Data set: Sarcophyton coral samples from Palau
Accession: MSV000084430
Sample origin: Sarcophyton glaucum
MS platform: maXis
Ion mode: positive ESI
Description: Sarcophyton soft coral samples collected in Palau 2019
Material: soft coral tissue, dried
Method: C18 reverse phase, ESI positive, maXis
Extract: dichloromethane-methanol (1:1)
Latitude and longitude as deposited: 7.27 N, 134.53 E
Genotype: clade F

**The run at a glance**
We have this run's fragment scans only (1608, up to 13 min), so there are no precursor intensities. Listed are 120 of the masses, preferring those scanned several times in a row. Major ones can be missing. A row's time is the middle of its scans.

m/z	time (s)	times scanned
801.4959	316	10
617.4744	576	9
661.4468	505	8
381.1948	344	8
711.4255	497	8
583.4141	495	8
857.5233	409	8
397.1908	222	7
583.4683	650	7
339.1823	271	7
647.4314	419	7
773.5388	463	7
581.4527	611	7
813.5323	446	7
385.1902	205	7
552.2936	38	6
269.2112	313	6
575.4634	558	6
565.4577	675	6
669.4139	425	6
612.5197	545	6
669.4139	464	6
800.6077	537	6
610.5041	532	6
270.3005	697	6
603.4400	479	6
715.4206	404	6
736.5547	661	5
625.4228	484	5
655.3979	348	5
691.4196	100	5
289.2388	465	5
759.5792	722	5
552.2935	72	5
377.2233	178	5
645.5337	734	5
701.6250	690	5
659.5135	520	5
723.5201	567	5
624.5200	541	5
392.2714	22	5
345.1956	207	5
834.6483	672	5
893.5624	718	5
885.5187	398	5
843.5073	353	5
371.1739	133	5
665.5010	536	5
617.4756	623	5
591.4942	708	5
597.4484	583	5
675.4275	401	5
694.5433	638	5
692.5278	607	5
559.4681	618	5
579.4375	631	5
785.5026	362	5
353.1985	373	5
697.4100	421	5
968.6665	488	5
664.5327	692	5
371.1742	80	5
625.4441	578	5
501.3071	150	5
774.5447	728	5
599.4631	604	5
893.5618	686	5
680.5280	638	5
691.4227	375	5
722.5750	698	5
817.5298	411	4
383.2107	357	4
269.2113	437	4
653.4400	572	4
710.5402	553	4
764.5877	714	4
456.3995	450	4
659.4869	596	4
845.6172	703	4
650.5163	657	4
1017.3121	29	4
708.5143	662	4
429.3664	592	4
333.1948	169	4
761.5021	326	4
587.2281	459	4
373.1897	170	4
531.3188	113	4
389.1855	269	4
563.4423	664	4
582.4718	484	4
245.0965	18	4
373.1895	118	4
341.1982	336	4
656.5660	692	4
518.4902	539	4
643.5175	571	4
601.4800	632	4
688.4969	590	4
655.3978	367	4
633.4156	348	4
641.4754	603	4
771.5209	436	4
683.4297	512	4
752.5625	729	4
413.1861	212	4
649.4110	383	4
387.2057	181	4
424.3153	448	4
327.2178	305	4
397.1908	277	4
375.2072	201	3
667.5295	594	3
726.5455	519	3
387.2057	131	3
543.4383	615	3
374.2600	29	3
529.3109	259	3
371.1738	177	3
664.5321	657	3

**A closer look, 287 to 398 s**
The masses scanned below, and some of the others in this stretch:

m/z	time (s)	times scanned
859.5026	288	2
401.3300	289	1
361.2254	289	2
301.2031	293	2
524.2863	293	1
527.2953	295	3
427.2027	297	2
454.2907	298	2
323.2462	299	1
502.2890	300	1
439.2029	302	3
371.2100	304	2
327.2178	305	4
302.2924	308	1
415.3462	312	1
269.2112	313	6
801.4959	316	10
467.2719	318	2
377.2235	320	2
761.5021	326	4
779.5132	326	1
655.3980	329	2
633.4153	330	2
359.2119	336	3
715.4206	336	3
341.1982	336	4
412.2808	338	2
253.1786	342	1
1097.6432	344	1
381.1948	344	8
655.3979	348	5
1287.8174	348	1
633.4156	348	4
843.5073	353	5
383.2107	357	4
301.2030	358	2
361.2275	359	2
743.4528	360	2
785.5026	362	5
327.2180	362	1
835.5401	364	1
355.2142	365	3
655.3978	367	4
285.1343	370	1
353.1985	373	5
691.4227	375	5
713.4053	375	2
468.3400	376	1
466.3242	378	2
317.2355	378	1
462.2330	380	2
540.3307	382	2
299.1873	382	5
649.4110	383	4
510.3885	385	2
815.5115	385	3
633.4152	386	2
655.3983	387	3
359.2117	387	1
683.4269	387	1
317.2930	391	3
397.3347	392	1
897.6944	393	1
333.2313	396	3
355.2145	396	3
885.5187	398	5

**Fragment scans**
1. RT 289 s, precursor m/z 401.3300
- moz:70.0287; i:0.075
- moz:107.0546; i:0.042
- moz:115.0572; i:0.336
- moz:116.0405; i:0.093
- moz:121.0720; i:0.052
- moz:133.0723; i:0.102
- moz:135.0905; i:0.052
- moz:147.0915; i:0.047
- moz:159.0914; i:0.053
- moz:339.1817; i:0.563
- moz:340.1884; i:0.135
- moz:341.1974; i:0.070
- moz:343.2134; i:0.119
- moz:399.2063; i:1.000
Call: Small ions: 70.0287 C3H4NO+. No confident formula. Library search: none.

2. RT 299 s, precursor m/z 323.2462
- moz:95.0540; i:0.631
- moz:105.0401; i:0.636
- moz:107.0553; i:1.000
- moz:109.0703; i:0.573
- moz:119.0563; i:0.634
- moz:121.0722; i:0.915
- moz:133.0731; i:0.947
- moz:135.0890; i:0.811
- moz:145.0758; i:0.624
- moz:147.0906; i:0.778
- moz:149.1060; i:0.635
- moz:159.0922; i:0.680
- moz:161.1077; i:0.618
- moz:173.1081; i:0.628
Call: Small ions: 161.1077 C10H13N2+, 145.0758 C9H9N2+. No confident formula. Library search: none.

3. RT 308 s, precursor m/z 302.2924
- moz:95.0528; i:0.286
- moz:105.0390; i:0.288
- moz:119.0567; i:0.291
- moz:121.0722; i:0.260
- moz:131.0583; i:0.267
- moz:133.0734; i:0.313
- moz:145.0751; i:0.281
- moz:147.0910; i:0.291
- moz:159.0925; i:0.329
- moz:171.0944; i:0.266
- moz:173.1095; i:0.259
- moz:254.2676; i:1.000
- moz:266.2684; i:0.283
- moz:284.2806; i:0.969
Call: Mass differences fit H2O to 284.2806. No confident formula. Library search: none.

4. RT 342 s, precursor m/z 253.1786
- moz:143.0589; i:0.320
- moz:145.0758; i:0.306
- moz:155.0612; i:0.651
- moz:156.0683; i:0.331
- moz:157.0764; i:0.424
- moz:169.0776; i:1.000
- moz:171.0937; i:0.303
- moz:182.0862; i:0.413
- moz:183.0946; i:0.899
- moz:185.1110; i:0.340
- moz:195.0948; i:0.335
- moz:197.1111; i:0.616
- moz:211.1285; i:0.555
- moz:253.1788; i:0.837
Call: No confident formula. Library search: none.

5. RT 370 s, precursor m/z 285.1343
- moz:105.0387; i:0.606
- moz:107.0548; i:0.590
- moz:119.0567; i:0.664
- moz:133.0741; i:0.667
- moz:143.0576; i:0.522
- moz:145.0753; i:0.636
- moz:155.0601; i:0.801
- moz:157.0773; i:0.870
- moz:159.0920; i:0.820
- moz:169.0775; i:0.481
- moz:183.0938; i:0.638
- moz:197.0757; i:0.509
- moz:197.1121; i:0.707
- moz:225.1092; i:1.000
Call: No confident formula. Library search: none.

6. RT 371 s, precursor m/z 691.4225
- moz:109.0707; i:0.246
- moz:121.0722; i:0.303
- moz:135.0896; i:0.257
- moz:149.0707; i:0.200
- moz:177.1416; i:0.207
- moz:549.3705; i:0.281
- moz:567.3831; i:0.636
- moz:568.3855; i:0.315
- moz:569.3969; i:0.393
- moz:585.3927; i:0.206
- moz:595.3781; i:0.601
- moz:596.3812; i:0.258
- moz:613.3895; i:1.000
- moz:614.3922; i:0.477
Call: Ion formula probably C42H59O8+. This scan alone may not settle the call.

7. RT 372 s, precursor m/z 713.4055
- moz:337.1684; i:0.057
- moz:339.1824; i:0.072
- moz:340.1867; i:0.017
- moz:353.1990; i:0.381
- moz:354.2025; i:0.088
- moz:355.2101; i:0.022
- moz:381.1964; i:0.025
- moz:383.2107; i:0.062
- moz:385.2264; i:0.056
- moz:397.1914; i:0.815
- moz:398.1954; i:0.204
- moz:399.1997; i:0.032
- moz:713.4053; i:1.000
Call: Ion formula probably C42H58NaO8+. Another ion of the same compound would help confirm this.

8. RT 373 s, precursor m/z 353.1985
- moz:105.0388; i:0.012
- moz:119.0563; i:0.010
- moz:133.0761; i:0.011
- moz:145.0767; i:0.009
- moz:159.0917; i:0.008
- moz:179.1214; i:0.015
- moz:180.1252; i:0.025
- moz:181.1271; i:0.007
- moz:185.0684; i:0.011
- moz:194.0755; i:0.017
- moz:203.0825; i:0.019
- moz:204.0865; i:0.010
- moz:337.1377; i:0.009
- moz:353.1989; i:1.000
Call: No confident formula. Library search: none.

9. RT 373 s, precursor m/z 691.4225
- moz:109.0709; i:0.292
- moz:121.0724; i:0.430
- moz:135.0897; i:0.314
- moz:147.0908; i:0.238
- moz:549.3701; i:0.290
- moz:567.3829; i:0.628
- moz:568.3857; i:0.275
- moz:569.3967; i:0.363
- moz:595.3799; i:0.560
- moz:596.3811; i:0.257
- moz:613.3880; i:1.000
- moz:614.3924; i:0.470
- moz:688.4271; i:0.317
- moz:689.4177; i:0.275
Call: Ion formula probably C42H59O8+. This scan alone may not settle the call.

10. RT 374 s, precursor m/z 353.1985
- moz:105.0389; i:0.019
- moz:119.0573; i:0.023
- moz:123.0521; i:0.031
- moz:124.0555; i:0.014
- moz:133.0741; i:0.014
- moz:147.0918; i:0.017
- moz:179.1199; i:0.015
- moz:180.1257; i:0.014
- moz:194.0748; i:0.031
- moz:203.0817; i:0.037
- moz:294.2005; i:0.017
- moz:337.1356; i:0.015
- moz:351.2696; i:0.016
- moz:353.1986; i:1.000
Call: No confident formula. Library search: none.

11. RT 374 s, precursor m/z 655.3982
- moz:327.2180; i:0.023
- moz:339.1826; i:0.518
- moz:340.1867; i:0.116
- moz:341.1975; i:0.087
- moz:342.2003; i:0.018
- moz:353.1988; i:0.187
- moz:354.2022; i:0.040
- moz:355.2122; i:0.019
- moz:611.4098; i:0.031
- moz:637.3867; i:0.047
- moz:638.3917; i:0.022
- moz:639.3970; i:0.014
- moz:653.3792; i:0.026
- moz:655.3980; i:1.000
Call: Likely formula C40H56O6 ([M+Na]+, ion C40H56NaO6+).

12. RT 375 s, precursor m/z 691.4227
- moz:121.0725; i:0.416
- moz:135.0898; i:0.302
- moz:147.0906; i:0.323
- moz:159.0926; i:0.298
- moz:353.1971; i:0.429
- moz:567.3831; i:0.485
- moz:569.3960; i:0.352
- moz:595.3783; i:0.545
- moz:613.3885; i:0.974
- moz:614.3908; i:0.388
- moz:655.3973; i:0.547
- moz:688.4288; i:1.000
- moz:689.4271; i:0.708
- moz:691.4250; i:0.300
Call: Ion formula probably C42H59O8+. This scan alone may not settle the call.

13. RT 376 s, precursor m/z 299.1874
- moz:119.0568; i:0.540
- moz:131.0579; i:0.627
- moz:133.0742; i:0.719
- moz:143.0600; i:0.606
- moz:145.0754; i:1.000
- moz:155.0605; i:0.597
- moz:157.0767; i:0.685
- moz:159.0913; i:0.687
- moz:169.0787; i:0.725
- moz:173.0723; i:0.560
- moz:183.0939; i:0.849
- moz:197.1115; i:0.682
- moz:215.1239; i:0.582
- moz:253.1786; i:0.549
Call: Small ions: 145.0754 C9H9N2+, 143.0600 C9H7N2+. No confident formula. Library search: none.

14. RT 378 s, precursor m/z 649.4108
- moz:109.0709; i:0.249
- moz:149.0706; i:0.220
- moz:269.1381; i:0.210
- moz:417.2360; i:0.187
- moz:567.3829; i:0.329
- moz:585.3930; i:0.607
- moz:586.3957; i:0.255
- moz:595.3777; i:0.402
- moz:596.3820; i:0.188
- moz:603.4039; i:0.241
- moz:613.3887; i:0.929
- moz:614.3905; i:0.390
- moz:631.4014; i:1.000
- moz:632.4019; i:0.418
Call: Ion formula probably C40H57O7+.

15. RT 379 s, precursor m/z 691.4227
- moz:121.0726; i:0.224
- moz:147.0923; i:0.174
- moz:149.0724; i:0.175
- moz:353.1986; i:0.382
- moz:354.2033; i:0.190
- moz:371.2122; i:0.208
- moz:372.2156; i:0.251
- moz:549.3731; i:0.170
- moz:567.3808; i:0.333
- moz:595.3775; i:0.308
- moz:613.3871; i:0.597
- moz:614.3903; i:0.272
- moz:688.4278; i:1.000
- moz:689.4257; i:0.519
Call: Ion formula probably C42H59O8+. This scan alone may not settle the call. Some main peaks are unassigned, so the spectrum may be mixed.

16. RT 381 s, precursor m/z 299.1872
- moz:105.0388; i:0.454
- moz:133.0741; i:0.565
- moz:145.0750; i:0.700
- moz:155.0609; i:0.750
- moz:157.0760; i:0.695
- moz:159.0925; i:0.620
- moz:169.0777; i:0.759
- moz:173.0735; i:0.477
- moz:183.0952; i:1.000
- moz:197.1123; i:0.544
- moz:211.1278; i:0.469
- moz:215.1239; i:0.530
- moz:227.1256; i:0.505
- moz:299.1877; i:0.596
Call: Small ions: 157.0760 C10H9N2+, 155.0609 C10H7N2+. No confident formula. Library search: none.

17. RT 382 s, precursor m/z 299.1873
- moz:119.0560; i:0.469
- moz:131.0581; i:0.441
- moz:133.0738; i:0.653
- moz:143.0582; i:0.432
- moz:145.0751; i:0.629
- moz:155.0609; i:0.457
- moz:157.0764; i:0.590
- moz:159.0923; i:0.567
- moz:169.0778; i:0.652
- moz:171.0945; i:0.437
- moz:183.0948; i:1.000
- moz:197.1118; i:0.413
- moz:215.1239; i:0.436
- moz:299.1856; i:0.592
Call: Small ions: 157.0764 C10H9N2+, 155.0609 C10H7N2+. No confident formula. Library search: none.

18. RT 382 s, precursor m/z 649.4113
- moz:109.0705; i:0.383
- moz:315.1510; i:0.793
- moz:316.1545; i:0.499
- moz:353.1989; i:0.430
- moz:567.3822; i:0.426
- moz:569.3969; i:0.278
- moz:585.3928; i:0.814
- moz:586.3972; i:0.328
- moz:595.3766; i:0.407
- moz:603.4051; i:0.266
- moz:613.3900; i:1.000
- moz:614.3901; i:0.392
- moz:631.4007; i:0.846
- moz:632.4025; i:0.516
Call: Ion formula probably C40H57O7+. This scan alone may not settle the call.

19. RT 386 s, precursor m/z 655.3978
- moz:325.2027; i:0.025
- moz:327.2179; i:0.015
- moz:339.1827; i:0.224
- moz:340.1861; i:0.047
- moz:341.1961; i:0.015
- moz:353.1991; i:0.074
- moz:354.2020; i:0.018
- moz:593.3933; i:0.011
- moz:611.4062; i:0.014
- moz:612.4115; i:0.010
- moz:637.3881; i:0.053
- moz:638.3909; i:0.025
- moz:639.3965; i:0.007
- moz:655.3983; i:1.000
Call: Likely formula C40H56O6 ([M+Na]+, ion C40H56NaO6+).

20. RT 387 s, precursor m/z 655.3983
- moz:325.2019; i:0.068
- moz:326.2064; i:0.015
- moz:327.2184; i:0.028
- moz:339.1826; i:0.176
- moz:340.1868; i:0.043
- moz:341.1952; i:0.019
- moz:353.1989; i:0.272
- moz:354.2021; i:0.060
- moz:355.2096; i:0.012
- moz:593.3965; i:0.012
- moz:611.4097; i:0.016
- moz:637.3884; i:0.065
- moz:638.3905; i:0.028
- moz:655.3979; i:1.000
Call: Likely formula C40H56O6 ([M+Na]+, ion C40H56NaO6+).

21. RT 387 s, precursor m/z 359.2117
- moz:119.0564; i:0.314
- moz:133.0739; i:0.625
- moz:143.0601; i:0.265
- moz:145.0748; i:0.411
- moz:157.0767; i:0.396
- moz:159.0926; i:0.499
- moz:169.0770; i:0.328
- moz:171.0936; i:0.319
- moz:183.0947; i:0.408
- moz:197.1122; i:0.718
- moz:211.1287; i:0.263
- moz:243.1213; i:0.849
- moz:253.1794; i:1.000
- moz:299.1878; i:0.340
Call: Small ions: 143.0601 C9H7N2+. No confident formula. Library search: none.

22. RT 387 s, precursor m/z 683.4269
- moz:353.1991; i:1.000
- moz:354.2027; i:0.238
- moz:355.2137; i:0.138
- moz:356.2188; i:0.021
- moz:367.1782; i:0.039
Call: Tentative formulas, best first: C32H64N2O11P+, score 0.12. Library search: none.

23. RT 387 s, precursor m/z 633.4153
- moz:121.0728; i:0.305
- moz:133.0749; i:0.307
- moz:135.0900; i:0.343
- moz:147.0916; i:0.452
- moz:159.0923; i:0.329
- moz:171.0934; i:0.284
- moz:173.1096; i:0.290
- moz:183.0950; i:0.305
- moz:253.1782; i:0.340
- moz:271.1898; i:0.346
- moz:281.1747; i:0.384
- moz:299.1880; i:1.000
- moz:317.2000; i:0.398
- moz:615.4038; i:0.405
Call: Elutes with scan 19, and together they fit one molecule, C40H56O6, as [M+Na]+ there and [M+H]+ here. So this ion is probably C40H57O6+.

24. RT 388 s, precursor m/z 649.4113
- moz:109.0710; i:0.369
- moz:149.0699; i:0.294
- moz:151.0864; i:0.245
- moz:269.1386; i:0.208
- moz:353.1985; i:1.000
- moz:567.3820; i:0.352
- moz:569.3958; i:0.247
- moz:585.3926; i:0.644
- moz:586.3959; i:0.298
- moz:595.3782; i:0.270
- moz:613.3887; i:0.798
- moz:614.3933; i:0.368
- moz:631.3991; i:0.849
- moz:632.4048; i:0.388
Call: Ion formula probably C40H57O7+.

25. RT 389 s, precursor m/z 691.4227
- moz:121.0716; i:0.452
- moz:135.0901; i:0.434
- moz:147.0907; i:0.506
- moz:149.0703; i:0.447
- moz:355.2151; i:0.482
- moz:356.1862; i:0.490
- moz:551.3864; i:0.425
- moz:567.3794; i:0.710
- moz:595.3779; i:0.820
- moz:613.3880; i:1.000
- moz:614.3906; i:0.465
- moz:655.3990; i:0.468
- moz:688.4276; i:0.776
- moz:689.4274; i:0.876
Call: Mass differences fit 2 H2O to 655.3990. No confident formula. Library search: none.

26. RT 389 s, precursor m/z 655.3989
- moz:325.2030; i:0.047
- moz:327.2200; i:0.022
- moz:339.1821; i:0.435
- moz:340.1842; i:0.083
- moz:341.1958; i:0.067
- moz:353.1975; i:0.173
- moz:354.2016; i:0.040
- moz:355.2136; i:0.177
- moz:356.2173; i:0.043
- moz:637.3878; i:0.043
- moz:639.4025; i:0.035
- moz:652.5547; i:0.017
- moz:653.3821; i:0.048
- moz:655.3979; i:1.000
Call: Ion formula probably C40H56NaO6+.

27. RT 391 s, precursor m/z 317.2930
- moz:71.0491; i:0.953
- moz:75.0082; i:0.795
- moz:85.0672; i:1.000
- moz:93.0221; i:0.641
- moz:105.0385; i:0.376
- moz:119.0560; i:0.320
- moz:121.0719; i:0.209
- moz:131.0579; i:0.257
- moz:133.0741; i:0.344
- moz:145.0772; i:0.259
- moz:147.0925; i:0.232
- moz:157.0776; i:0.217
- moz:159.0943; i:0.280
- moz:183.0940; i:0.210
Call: Small ions: 75.0082 C2H3O3+, 71.0491 C4H7O+. No confident formula. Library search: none.

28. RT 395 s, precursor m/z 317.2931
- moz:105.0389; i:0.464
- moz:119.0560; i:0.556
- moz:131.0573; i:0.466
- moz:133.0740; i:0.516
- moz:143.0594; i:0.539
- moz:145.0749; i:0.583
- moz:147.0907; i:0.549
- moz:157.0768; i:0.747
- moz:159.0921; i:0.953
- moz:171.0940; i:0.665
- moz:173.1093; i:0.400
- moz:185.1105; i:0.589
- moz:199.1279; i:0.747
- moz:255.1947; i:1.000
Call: No confident formula. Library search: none.

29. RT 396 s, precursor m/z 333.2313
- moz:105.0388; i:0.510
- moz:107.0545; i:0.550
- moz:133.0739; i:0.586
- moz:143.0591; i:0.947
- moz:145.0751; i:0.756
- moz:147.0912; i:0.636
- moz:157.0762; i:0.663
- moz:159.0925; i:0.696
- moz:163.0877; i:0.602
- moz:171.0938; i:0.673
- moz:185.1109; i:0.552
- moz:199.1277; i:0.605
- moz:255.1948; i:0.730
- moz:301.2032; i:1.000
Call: Small ions: 157.0762 C10H9N2+. No confident formula. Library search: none.

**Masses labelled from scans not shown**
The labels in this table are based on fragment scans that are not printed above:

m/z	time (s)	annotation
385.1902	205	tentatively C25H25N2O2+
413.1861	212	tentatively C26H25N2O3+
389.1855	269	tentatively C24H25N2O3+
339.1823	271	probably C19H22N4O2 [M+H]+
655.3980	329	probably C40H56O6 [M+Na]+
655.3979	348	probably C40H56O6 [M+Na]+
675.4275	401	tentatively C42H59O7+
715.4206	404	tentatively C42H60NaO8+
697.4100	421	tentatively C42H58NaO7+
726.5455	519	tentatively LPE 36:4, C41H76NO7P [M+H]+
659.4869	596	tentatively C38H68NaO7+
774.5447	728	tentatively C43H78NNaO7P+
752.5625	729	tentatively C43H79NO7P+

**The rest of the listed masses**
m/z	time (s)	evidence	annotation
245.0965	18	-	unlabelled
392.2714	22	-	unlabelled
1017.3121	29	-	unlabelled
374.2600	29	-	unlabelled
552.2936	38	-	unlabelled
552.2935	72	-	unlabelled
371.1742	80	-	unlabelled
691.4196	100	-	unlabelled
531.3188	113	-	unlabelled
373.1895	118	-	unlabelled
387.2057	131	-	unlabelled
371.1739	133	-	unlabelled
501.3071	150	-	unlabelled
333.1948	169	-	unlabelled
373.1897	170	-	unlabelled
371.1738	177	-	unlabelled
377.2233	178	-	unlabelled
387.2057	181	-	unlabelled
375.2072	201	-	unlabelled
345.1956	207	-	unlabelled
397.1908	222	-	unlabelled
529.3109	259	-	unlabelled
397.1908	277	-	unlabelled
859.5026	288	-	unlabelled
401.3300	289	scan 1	unlabelled
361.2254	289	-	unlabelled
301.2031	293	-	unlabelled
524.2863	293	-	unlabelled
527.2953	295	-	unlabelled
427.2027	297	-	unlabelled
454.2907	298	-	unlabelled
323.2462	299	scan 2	unlabelled
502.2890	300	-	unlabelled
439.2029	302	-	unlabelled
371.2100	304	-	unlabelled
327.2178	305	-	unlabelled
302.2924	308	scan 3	unlabelled
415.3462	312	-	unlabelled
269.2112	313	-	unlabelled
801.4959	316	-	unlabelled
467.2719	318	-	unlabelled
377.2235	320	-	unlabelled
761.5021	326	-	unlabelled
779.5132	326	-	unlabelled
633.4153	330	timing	probably [M+H]+ of the molecule that gives 655.3980 (C40H56O6)
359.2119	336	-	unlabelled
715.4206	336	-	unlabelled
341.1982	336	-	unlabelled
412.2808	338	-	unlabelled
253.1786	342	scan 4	unlabelled
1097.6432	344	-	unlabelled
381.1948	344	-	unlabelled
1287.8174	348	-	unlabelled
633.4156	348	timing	probably [M+H]+ of the molecule that gives 655.3979 (C40H56O6)
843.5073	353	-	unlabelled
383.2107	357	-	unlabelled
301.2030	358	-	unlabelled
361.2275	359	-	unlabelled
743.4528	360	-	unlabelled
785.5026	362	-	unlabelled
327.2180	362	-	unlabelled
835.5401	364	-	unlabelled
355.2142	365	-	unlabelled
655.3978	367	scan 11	probably C40H56O6 [M+Na]+
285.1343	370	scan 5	unlabelled
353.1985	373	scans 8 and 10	unlabelled
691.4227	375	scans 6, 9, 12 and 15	tentatively C42H59O8+
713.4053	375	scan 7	tentatively C42H58NaO8+
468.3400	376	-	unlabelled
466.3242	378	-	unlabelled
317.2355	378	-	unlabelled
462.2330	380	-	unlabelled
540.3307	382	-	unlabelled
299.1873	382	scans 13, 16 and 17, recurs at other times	unlabelled (perhaps background, or a peak's tail)
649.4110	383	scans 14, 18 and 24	tentatively C40H57O7+
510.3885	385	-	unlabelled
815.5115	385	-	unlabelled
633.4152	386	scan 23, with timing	probably [M+H]+ of the molecule that gives 655.3983 (C40H56O6)
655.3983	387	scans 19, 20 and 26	probably C40H56O6 [M+Na]+
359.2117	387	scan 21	unlabelled
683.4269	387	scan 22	unlabelled
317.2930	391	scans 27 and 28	unlabelled
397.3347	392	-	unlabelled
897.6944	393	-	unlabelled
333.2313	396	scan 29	unlabelled
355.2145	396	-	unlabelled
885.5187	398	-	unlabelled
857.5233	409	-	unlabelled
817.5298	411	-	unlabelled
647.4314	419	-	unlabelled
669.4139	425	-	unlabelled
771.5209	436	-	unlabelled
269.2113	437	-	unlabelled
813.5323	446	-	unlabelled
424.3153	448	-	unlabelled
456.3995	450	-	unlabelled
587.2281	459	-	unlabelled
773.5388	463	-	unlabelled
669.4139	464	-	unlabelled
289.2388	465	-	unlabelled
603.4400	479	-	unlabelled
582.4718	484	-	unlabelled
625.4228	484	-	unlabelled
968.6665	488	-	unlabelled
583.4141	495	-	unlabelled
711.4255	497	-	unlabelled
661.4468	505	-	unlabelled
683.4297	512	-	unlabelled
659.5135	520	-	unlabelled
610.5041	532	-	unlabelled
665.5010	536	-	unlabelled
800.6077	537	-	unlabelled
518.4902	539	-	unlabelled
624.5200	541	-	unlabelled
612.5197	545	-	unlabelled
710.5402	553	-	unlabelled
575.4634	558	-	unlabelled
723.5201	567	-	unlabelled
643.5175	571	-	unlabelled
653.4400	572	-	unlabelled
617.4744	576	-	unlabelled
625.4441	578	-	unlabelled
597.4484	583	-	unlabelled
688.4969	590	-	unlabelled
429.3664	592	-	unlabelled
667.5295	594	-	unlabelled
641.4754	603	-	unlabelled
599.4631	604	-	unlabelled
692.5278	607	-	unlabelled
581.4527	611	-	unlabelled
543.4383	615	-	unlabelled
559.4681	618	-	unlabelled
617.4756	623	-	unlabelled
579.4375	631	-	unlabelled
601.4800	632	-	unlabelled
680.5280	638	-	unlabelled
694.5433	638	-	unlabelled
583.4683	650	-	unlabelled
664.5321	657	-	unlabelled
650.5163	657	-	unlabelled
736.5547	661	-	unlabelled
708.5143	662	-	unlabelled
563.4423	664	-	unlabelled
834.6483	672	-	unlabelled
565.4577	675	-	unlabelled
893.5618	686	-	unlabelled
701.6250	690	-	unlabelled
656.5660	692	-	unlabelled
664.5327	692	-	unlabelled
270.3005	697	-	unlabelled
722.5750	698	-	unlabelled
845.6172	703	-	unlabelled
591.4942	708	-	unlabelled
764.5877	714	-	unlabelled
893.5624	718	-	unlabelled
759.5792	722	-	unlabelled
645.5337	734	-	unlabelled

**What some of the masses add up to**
- At 329 s, 2 masses probably come from one molecule, C40H56O6: 655.3980 [M+Na]+ and 633.4153 [M+H]+.
- At 348 s, 2 masses probably come from one molecule, C40H56O6: 655.3979 [M+Na]+ and 633.4156 [M+H]+.
- At 387 s, 2 masses probably come from one molecule, C40H56O6: 655.3983 [M+Na]+ and 633.4152 [M+H]+.